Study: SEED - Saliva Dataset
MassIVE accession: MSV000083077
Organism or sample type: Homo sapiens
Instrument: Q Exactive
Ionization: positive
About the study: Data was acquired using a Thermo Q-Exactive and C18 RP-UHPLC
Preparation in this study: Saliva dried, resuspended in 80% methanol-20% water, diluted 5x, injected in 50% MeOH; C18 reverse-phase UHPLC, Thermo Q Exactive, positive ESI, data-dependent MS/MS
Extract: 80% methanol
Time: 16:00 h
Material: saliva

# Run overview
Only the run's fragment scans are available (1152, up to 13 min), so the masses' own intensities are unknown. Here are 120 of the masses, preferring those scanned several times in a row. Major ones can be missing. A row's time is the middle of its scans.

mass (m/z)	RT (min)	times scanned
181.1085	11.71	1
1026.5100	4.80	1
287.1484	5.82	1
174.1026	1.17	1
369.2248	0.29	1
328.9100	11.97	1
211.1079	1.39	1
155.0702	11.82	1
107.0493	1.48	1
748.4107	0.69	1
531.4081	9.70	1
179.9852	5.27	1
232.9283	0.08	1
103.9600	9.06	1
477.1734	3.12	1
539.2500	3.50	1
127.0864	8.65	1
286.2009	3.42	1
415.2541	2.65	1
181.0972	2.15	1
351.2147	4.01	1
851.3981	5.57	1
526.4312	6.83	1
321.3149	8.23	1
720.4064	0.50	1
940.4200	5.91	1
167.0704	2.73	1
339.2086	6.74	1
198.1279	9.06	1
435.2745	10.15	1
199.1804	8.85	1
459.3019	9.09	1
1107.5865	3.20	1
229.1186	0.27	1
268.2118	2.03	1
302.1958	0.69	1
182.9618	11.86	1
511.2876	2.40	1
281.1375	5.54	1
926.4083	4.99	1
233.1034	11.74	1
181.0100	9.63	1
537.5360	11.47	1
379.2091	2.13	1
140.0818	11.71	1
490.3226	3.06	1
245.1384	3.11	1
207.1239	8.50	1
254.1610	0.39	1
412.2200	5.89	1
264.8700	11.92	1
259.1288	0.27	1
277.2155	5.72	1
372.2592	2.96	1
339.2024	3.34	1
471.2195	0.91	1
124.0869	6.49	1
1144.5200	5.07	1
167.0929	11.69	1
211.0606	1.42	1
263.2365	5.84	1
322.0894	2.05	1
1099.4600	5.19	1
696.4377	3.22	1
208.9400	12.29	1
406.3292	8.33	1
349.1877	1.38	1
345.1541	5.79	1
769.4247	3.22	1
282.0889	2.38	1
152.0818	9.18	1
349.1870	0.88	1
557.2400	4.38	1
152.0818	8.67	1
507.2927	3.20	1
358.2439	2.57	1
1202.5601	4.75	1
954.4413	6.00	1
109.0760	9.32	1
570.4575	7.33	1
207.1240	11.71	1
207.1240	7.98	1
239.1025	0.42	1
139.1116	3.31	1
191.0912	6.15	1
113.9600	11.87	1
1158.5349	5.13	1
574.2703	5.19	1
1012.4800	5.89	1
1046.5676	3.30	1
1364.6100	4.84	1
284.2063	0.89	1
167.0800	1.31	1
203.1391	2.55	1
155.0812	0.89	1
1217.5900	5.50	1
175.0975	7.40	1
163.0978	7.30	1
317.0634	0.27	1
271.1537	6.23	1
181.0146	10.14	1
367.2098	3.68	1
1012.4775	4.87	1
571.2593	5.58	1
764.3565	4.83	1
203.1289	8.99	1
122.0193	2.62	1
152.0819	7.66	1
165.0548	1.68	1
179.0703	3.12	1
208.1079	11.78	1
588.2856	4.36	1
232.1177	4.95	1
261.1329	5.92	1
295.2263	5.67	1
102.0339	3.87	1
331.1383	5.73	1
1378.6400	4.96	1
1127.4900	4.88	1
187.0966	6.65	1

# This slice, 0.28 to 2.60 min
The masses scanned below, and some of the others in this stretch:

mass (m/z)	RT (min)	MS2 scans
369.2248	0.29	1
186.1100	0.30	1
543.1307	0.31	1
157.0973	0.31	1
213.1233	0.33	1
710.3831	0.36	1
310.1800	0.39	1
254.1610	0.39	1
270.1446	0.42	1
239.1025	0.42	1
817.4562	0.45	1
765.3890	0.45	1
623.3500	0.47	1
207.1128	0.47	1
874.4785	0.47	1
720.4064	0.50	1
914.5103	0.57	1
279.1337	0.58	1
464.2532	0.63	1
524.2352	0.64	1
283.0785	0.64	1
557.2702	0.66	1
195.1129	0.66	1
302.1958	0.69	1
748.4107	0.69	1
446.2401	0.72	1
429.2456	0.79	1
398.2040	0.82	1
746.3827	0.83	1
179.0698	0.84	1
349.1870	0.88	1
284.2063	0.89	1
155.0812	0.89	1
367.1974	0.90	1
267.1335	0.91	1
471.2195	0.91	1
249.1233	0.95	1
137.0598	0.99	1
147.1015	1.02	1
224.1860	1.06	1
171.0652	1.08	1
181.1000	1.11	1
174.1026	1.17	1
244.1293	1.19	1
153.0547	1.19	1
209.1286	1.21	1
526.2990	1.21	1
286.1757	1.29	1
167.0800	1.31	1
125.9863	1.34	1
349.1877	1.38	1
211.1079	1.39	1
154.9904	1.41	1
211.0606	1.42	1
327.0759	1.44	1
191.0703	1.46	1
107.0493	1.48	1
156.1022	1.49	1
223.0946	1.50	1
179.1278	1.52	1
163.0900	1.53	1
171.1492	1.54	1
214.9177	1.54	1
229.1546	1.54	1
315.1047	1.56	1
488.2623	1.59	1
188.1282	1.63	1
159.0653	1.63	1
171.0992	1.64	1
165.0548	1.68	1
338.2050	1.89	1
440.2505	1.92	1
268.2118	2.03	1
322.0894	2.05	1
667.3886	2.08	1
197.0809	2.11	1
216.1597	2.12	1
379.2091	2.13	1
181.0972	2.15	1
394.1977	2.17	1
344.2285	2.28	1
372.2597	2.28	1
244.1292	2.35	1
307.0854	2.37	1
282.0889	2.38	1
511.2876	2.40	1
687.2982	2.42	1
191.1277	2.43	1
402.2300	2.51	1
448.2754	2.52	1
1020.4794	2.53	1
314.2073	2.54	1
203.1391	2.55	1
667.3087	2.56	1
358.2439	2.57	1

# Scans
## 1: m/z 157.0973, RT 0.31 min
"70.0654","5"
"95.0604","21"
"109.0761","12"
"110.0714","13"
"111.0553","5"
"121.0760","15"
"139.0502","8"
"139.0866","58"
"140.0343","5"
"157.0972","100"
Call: Ion formula C7H13N2O2+; adduct and structure open. Confidence 0.99.
Peaks:
70.0654 C4H8N+ loss of C3H5NO2
95.0604 C5H7N2+ loss of C2H6O2
109.0761 C6H9N2+ loss of CH4O2
111.0553 C5H7N2O+ loss of C2H6O
121.0760 C7H9N2+ loss of 2 H2O
139.0866 C7H11N2O+ loss of H2O
157.0972 C7H13N2O2+ (precursor)

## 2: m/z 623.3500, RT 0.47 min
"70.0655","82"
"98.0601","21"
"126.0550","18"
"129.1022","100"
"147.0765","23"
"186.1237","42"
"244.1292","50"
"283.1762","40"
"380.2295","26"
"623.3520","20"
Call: Ion C28H47N8O8+, likely [M+H]+ of C28H46N8O8; structure open. Confidence 0.99. Class: Polypeptides.
Peaks:
70.0655 C4H8N+
98.0601 C5H8NO+
126.0550 C6H8NO2+
129.1022 C6H13N2O+
147.0765 C5H11N2O3+
186.1237 C8H16N3O2+
244.1292 C10H18N3O4+
623.3520 C28H47N8O8+ (precursor)
Candidates for C28H46N8O8 [M+H]+, with the chance of each:
NCCCCC(NC(=O)CNC(=O)C1CCCN1C(=O)C1CCCN1)C(=O)N1CCCC1C(=O)NC(CCC(N)=O)C(=O)O (in silico), p=0.15
other, p=0.85

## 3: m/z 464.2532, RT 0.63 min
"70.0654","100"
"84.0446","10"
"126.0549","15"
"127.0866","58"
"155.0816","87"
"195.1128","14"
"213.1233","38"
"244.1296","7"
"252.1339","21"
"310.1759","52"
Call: Likely NCC(=O)N1CCCC1C(=O)N1CCCC1C(=O)N1CCCC1C(=O)N1CCCC1C(=O)O or a close isomer (C22H33N5O6, [M+H]+). Confidence 0.75. Class: Polypeptides.
Peaks:
70.0654 C4H8N+
84.0446 C4H6NO+
126.0549 C6H8NO2+
127.0866 C6H11N2O+
155.0816 C7H11N2O2+
195.1128 C10H15N2O2+
213.1233 C10H17N2O3+
244.1296 C10H18N3O4+
252.1339 C12H18N3O3+
310.1759 C15H24N3O4+

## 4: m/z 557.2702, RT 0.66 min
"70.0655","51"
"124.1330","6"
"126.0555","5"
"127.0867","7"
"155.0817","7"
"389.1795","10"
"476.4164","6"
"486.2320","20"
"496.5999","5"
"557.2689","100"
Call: Tentative composition C25H38N6NaO7+. This ion alone may not settle the call. Confidence 0.56.
Peaks:
70.0655 C4H8N+
126.0555 C6H8NO2+
127.0867 C6H11N2O+
155.0817 C7H11N2O2+
486.2320 C22H33N5NaO6+ loss of C3H5NO
557.2689 C25H38N6NaO7+ (precursor)

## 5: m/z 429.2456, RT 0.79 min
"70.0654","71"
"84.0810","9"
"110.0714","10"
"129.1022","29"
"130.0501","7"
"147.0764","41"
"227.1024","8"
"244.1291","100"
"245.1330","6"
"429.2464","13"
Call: Ion C18H33N6O6+, likely [M+H]+ of C18H32N6O6; structure open. Confidence 1.00. Class: Polypeptides.
Peaks:
70.0654 C4H8N+
84.0810 C5H10N+
110.0714 C5H8N3+
129.1022 C6H13N2O+
130.0501 C5H8NO3+
147.0764 C5H11N2O3+
227.1024 C10H15N2O4+
244.1291 C10H18N3O4+
429.2464 C18H33N6O6+ (precursor)
Candidates for C18H32N6O6 [M+H]+, with the chance of each:
NCCCCC(NC(=O)CN)C(=O)N1CCCC1C(=O)NC(CCC(N)=O)C(=O)O (in silico), p=0.20
other, p=0.80

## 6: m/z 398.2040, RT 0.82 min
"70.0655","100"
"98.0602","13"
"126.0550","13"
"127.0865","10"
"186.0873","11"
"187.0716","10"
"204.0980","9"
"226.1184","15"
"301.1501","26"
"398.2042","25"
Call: Tentative composition C17H28N5O6+. Confidence 0.63.
Peaks:
70.0655 C4H8N+
98.0602 C5H8NO+
126.0550 C6H8NO2+
127.0865 C6H11N2O+
186.0873 C7H12N3O3+
187.0716 C7H11N2O4+
204.0980 C7H14N3O4+
226.1184 C10H16N3O3+
301.1501 C12H21N4O5+ loss of C5H7NO
398.2042 C17H28N5O6+ (precursor)

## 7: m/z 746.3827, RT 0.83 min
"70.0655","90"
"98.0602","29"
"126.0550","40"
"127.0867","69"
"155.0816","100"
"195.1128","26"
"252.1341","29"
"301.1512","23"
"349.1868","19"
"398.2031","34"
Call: Ion C34H52N9O10+, likely [M+H]+ of C34H51N9O10; structure open. Confidence 0.95.
Peaks:
70.0655 C4H8N+
98.0602 C5H8NO+
126.0550 C6H8NO2+
127.0867 C6H11N2O+
155.0816 C7H11N2O2+
195.1128 C10H15N2O2+
252.1341 C12H18N3O3+

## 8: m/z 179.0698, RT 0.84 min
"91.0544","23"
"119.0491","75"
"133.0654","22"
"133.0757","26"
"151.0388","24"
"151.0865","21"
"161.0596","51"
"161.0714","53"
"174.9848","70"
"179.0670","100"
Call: Ion formula C10H11O3+; adduct and structure open. May be an in-source fragment. Confidence 1.00.
Peaks:
91.0544 C7H7+ loss of C3H4O3
119.0491 C8H7O+ loss of C2H4O2
133.0654 C9H9O+ loss of CH2O2
151.0388 C8H7O3+ loss of C2H4
161.0596 C10H9O2+ loss of H2O

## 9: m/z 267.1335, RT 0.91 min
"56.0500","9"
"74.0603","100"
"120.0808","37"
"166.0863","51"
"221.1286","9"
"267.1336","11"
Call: Level 2: H-Thr-Phe-OH | C13H18N2O4 | [M+H]+ | CC(O)C(N)C(=O)NC(Cc1ccccc1)C(=O)O. Class: Organic acids and derivatives / Carboxylic acids and derivatives.
Peaks:
56.0500 C3H6N+
74.0603 C3H8NO+
120.0808 C8H10N+ phenylalanine immonium
166.0863 C9H12NO2+ (*NC(Cc1ccccc1)C(=O)O)
221.1286 C12H17N2O2+ loss of CH2O2
267.1336 C13H19N2O4+ (precursor)

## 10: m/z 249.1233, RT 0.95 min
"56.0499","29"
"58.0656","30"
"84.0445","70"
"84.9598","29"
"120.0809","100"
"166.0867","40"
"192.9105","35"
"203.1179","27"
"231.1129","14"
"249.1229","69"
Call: Comes out with scan 9, and the two masses fit one molecule, C13H18N2O4, as [M+H]+ there and [M+H-H2O]+ here. That would make the ion C13H17N2O3+.
Peaks:
56.0499 C3H6N+
58.0656 C3H8N+
84.0445 C4H6NO+
120.0809 C8H10N+
166.0867 C9H12NO2+ loss of C4H5NO
203.1179 C12H15N2O+ loss of CH2O2
231.1129 C13H15N2O2+ loss of H2O
249.1229 C13H17N2O3+ (precursor)

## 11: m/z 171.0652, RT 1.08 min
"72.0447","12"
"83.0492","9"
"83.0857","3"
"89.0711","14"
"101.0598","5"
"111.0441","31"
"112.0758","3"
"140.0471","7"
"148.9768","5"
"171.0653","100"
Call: Ion C8H11O4+, likely [M+H]+ of C8H10O4; structure open. Confidence 0.91.
Peaks:
83.0492 C5H7O+ loss of C3H4O3
83.0857 C6H11+ loss of C2O4
101.0598 C5H9O2+ loss of C3H2O2
111.0441 C6H7O2+ loss of C2H4O2
140.0471 C7H8O3+•
171.0653 C8H11O4+ (precursor)
Candidates for C8H10O4 [M+H]+, with the chance of each:
COc1cc(O)cc(OC)c1O, p=0.06
2,5-dimethoxybenzene-1,3-diol, COc1cc(O)c(OC)c(O)c1, p=0.04
3,5-dimethoxybenzene-1,2-diol, COc1cc(O)c(O)c(OC)c1, p=0.04
other, p=0.86

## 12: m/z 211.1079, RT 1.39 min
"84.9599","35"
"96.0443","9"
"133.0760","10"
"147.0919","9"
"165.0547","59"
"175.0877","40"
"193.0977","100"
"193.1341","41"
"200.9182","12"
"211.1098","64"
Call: Losses from the precursor: H2O to 193.0977, 2 H2O to 175.0877. Fragments with one fitting formula: 147.0919 C9H11N2+, 133.0760 C8H9N2+, 96.0443 C5H6NO+. Formula: undetermined. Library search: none.

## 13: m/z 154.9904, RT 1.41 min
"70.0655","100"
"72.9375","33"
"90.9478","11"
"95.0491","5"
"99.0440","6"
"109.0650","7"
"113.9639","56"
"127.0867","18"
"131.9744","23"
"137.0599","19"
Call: Reads as iron adduct ion (FeC4H7N2O+). Confidence 0.95.

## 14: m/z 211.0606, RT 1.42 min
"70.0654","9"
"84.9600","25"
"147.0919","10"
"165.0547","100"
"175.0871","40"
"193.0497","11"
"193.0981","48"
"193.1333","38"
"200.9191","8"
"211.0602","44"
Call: Ion C10H11O5+, likely [M+H]+ of C10H10O5; structure open.

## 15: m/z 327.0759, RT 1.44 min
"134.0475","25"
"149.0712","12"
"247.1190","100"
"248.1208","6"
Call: Tentative composition C12H15N4O5S+. Confidence 0.68.
Peaks:
134.0475 C7H6N2O+•
149.0712 C8H9N2O+
247.1190 C12H15N4O2+ loss of SO3

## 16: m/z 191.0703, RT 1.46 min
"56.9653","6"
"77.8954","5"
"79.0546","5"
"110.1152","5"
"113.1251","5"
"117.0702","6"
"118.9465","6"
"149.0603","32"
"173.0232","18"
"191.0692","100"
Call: Tentative composition C11H11O3+. Confidence 0.74.
Peaks:
79.0546 C6H7+
117.0702 C9H9+ loss of C2H2O3
149.0603 C9H9O2+ loss of C2H2O
191.0692 C11H11O3+ (precursor)

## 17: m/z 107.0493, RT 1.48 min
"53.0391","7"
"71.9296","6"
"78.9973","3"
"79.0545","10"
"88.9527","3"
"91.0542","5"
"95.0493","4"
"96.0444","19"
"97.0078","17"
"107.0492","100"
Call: Ion formula C7H7O+; adduct and structure open.

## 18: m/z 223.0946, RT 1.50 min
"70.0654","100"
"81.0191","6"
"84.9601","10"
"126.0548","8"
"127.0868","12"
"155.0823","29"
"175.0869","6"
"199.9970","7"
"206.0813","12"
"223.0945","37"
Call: Fragments with one fitting formula: 127.0868 C6H11N2O+, 70.0654 C4H8N+. Possible markers: 70.0654 (proline immonium). Formula: undetermined. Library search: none.

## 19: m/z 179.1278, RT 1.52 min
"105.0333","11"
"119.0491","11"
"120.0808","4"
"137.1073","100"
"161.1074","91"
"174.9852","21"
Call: Tentative composition C8H19O4+. Some main peaks are unassigned, so the spectrum may be mixed.

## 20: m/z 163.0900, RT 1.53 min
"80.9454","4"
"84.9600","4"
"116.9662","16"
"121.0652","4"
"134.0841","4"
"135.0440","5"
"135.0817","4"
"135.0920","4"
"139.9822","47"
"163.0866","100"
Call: Formula: undetermined. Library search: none.

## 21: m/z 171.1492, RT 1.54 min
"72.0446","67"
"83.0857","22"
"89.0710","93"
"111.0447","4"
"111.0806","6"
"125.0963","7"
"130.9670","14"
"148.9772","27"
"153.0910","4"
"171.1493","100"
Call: Ion C9H19N2O+, likely [M+H]+ of C9H18N2O; structure open. Confidence 0.88.
Peaks:
72.0446 C3H6NO+ loss of C6H13N
83.0857 C6H11+ loss of C3H8N2O
89.0710 C3H9N2O+ loss of C6H10
111.0806 C7H11O+ loss of C2H8N2
125.0963 C8H13O+ loss of CH6N2
171.1493 C9H19N2O+ (precursor)
Candidates for C9H18N2O [M+H]+, with the chance of each:
3-Cyclohexyl-1,1-dimethylurea, CN(C)C(=O)NC1CCCCC1, p=0.14
other, p=0.86

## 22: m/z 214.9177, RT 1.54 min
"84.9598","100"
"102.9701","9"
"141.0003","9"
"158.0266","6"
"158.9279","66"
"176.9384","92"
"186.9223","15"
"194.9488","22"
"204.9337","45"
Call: Reads as inorganic or metal-containing ion. Confidence 0.80.

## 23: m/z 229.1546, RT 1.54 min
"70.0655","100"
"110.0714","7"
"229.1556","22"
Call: Tentative composition C11H21N2O3+. Confidence 0.71. Class: Carboxylic acids and derivatives. May be an in-source fragment.
Peaks:
70.0655 C4H8N+
229.1556 C11H21N2O3+ (precursor)

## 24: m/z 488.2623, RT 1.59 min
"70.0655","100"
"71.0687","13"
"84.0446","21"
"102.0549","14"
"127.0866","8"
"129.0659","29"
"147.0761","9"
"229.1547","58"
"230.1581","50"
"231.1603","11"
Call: Fragments with one fitting formula: 147.0761 C5H11N2O3+, 129.0659 C5H9N2O2+, 127.0866 C6H11N2O+, 102.0549 C4H8NO2+, 84.0446 C4H6NO+, 70.0655 C4H8N+. Possible markers: 84.0446 (glutamate or glutamine fragment), 70.0655 (proline immonium). Formula: undetermined. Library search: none.

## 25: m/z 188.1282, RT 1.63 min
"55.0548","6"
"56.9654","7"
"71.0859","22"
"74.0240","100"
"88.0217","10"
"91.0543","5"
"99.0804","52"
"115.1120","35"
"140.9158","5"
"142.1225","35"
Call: [M+H]+ of C9H17NO3; best candidate, uncertain: 2-amino-4-oxononanoic acid, CCCCCC(=O)CC(N)C(=O)O. Confidence 0.68. Class: Carboxylic acids and derivatives.
Peaks:
55.0548 C4H7+
71.0859 C5H11+
74.0240 C2H4NO2+
91.0543 C7H7+
99.0804 C6H11O+ loss of C3H7NO2
115.1120 C7H15O+ loss of C2H3NO2
142.1225 C8H16NO+ loss of CH2O2
Candidates for C9H17NO3 [M+H]+, with the chance of each:
2-amino-4-oxononanoic acid, CCCCCC(=O)CC(N)C(=O)O, p=0.68
other, p=0.32

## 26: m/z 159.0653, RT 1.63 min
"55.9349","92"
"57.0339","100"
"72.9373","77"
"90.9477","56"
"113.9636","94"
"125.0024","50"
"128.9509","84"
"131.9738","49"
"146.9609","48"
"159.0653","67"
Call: Tentative composition C7H11O4+. A better scan would help confirm this. Some main peaks are unassigned, so the spectrum may be mixed.

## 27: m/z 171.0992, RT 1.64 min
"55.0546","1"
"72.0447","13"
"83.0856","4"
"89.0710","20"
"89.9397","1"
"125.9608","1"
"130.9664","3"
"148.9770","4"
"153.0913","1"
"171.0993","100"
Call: Tentative composition C7H16NaO3+. This ion alone may not settle the call.

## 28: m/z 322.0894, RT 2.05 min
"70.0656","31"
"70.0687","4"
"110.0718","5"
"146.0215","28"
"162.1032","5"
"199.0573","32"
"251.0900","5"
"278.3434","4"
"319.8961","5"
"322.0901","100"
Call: Ion C13H17NNaO7+, likely [M+Na]+ of C13H17NO7; structure open. Confidence 0.95. Class: Pyridines and derivatives.
Peaks:
70.0656 C4H8N+
146.0215 C6H5NNaO2+
162.1032 C11H14O+•
199.0573 C7H12NaO5+
251.0900 C11H16NaO5+ loss of C2HNO2
322.0901 C13H17NNaO7+ (precursor)
Candidates for C13H17NO7 [M+Na]+, with the chance of each:
COC1OC(COC(=O)c2ccccn2)C(O)C(O)C1O, p=0.17
COC1OC(COC(=O)c2cccnc2)C(O)C(O)C1O (in silico), p=0.15
COC1C(O)C(O)C(O)C(O)C1OC(=O)c1cccnc1, p=0.06
other, p=0.62

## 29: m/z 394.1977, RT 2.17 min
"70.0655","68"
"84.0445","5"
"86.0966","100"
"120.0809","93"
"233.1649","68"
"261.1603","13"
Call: Ion C19H28N3O6+, likely [M+H]+ of C19H27N3O6; structure open. Confidence 0.98. Class: Carboxylic acids and derivatives.
Peaks:
70.0655 C4H8N+
84.0445 C4H6NO+
86.0966 C5H12N+
120.0809 C8H10N+
233.1649 C14H21N2O+
261.1603 C15H21N2O2+
Candidates for C19H27N3O6 [M+H]+, with the chance of each:
Ile-Phe-Asp, CCC(C)C(N)C(=O)NC(Cc1ccccc1)C(=O)NC(CC(=O)O)C(=O)O, p=0.51
Leu-Phe-Asp, CC(C)CC(N)C(=O)NC(Cc1ccccc1)C(=O)NC(CC(=O)O)C(=O)O, p=0.09
other, p=0.40

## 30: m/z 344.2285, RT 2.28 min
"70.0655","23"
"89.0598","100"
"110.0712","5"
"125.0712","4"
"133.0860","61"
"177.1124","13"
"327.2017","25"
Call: Ion formula C14H34NO8+; adduct and structure open. Confidence 1.00.
Peaks:
89.0598 C4H9O2+
133.0860 C6H13O3+
177.1124 C8H17O4+
327.2017 C14H31O8+ loss of NH3

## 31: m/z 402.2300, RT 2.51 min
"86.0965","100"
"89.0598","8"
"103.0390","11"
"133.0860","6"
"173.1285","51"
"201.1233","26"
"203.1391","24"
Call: Fragments with one fitting formula: 173.1285 C8H17N2O2+, 133.0860 C6H13O3+, 103.0390 C4H7O3+, 89.0598 C4H9O2+, 86.0965 C5H12N+. Possible markers: 86.0965 (leucine or isoleucine immonium). Formula: undetermined. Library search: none.

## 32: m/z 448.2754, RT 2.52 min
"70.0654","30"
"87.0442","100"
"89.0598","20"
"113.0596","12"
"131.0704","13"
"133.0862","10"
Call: Tentative composition C18H42NO11+. Confidence 0.66.
Peaks:
87.0442 C4H7O2+
89.0598 C4H9O2+
113.0596 C6H9O2+
131.0704 C6H11O3+
133.0862 C6H13O3+

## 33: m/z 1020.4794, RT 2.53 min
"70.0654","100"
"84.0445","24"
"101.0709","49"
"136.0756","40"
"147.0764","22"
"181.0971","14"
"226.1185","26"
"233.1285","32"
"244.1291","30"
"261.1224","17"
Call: Tentative composition C48H66N11O14+. Confidence 0.56.
Peaks:
70.0654 C4H8N+
84.0445 C4H6NO+
101.0709 C4H9N2O+
136.0756 C8H10NO+
147.0764 C5H11N2O3+
181.0971 C9H13N2O2+
226.1185 C10H16N3O3+
233.1285 C13H17N2O2+
244.1291 C10H18N3O4+

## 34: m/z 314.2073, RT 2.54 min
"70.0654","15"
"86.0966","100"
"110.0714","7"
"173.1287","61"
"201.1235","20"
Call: Tentative composition C15H28N3O4+. Confidence 0.68.
Peaks:
70.0654 C4H8N+
86.0966 C5H12N+
110.0714 C5H8N3+
173.1287 C8H17N2O2+
201.1235 C9H17N2O3+

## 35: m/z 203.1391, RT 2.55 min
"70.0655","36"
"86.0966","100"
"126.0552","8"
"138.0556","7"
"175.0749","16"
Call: Tentative composition C9H19N2O3+. Confidence 0.90.
Peaks:
70.0655 C4H8N+
86.0966 C5H12N+
126.0552 C6H8NO2+
Candidates for C9H18N2O3 [M+H]+, with the chance of each:
Leu-ala, CC(C)CC(N)C(=O)NC(C)C(=O)O, p=0.20
Ala-Ile, CCC(C)C(NC(=O)C(C)N)C(=O)O, p=0.09
Ala-Leu, CC(C)CC(NC(=O)C(C)N)C(=O)O, p=0.08
other, p=0.63

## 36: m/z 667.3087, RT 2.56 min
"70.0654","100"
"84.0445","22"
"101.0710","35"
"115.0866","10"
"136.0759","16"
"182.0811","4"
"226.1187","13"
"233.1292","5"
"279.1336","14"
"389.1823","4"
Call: Ion C33H43N6O9+, likely [M+H]+ of C33H42N6O9; structure open. Confidence 0.99. Class: Carboxylic acids and derivatives.
Peaks:
70.0654 C4H8N+
84.0445 C4H6NO+
101.0710 C4H9N2O+
115.0866 C5H11N2O+
136.0759 C8H10NO+
182.0811 C9H12NO3+
226.1187 C10H16N3O3+
233.1292 C13H17N2O2+
279.1336 C14H19N2O4+
Candidates for C33H42N6O9 [M+H]+, with the chance of each:
NC(=O)CCC(N)C(=O)N1CCCC1C(=O)NC(Cc1ccc(O)cc1)C(=O)N1CCCC1C(=O)NC(Cc1ccc(O)cc1)C(=O)O (in silico), p=0.22
other, p=0.78

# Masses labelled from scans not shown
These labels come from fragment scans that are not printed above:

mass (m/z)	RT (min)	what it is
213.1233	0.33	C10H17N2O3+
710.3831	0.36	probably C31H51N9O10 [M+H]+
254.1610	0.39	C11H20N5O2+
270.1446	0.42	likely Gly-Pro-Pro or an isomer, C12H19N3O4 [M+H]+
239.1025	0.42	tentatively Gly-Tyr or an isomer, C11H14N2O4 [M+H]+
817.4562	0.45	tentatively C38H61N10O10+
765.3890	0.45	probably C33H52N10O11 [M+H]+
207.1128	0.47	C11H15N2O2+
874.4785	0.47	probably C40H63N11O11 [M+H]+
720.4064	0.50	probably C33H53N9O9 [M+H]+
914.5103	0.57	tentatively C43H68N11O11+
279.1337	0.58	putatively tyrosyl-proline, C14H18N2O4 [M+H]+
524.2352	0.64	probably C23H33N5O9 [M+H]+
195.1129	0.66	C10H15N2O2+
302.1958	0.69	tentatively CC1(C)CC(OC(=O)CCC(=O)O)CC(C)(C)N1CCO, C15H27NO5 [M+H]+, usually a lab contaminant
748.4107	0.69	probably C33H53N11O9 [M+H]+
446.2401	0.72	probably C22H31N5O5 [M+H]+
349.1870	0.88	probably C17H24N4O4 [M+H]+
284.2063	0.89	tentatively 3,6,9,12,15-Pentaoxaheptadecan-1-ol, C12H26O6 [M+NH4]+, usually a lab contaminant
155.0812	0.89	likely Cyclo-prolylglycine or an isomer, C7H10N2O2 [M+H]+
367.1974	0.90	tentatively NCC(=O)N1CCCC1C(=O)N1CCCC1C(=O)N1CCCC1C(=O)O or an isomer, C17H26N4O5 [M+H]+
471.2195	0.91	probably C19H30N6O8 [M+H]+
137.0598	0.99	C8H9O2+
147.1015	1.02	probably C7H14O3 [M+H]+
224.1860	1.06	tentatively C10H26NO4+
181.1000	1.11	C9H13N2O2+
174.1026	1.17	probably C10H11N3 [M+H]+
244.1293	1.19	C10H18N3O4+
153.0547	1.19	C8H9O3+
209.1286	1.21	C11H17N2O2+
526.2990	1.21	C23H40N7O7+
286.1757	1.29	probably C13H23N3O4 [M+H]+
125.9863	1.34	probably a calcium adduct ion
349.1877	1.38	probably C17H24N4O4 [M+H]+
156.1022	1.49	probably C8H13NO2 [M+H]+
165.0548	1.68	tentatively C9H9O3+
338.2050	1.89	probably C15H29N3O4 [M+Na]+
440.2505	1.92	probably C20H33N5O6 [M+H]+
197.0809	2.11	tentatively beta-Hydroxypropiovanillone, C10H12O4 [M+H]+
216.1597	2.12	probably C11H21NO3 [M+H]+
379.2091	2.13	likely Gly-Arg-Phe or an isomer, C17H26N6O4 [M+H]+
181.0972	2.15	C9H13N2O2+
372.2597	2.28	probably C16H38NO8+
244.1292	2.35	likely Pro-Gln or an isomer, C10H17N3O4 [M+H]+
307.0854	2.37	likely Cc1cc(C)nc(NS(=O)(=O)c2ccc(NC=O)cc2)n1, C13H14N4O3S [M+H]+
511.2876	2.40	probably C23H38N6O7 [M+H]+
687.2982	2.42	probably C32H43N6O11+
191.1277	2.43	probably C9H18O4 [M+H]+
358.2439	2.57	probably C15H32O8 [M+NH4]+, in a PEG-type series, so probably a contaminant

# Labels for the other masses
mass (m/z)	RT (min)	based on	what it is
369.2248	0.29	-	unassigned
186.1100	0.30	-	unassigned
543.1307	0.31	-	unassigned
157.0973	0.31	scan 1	C7H13N2O2+
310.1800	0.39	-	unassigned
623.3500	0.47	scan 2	probably C28H46N8O8 [M+H]+
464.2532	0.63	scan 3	likely NCC(=O)N1CCCC1C(=O)N1CCCC1C(=O)N1CCCC1C(=O)N1CCCC1C(=O)O or an isomer, C22H33N5O6 [M+H]+
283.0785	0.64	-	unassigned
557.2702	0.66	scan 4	tentatively C25H38N6NaO7+
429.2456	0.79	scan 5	probably C18H32N6O6 [M+H]+
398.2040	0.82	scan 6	tentatively C17H28N5O6+
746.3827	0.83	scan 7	probably C34H51N9O10 [M+H]+
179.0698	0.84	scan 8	C10H11O3+
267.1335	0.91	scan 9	putatively H-Thr-Phe-OH, C13H18N2O4 [M+H]+
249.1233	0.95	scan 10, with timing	probably [M+H-H2O]+ of the molecule that gives 267.1335 (putatively H-Thr-Phe-OH)
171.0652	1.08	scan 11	probably C8H10O4 [M+H]+
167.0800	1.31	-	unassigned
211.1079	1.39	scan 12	unassigned
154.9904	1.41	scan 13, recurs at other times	probably an iron adduct ion (perhaps background, or a peak's tail)
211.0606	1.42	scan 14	probably C10H10O5 [M+H]+
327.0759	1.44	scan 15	tentatively C12H15N4O5S+
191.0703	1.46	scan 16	tentatively C11H11O3+
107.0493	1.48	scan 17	probably C7H7O+
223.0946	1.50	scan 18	unassigned
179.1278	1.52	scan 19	tentatively C8H19O4+ (the spectrum may be mixed)
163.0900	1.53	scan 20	unassigned
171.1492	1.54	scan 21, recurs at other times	probably C9H18N2O [M+H]+ (perhaps background, or a peak's tail)
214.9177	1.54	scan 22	probably an inorganic or metal-containing ion
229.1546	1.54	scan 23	tentatively C11H21N2O3+
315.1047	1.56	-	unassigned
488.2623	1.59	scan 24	unassigned
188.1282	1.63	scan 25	tentatively 2-amino-4-oxononanoic acid, C9H17NO3 [M+H]+
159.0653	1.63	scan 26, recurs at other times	tentatively C7H11O4+ (the spectrum may be mixed) (perhaps background, or a peak's tail)
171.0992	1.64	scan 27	tentatively C7H16NaO3+
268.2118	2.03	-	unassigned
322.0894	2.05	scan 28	probably C13H17NO7 [M+Na]+
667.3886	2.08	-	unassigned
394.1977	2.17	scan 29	probably C19H27N3O6 [M+H]+
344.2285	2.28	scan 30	C14H34NO8+
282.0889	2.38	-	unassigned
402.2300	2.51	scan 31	unassigned
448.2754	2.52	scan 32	tentatively C18H42NO11+
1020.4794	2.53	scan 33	tentatively C48H66N11O14+
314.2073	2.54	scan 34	tentatively C15H28N3O4+
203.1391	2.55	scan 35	tentatively C9H19N2O3+
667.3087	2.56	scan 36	probably C33H42N6O9 [M+H]+

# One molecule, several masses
- At 0.91 min, 2 masses probably come from one molecule, putatively H-Thr-Phe-OH (C13H18N2O4): 267.1335 [M+H]+ and 249.1233 [M+H-H2O]+.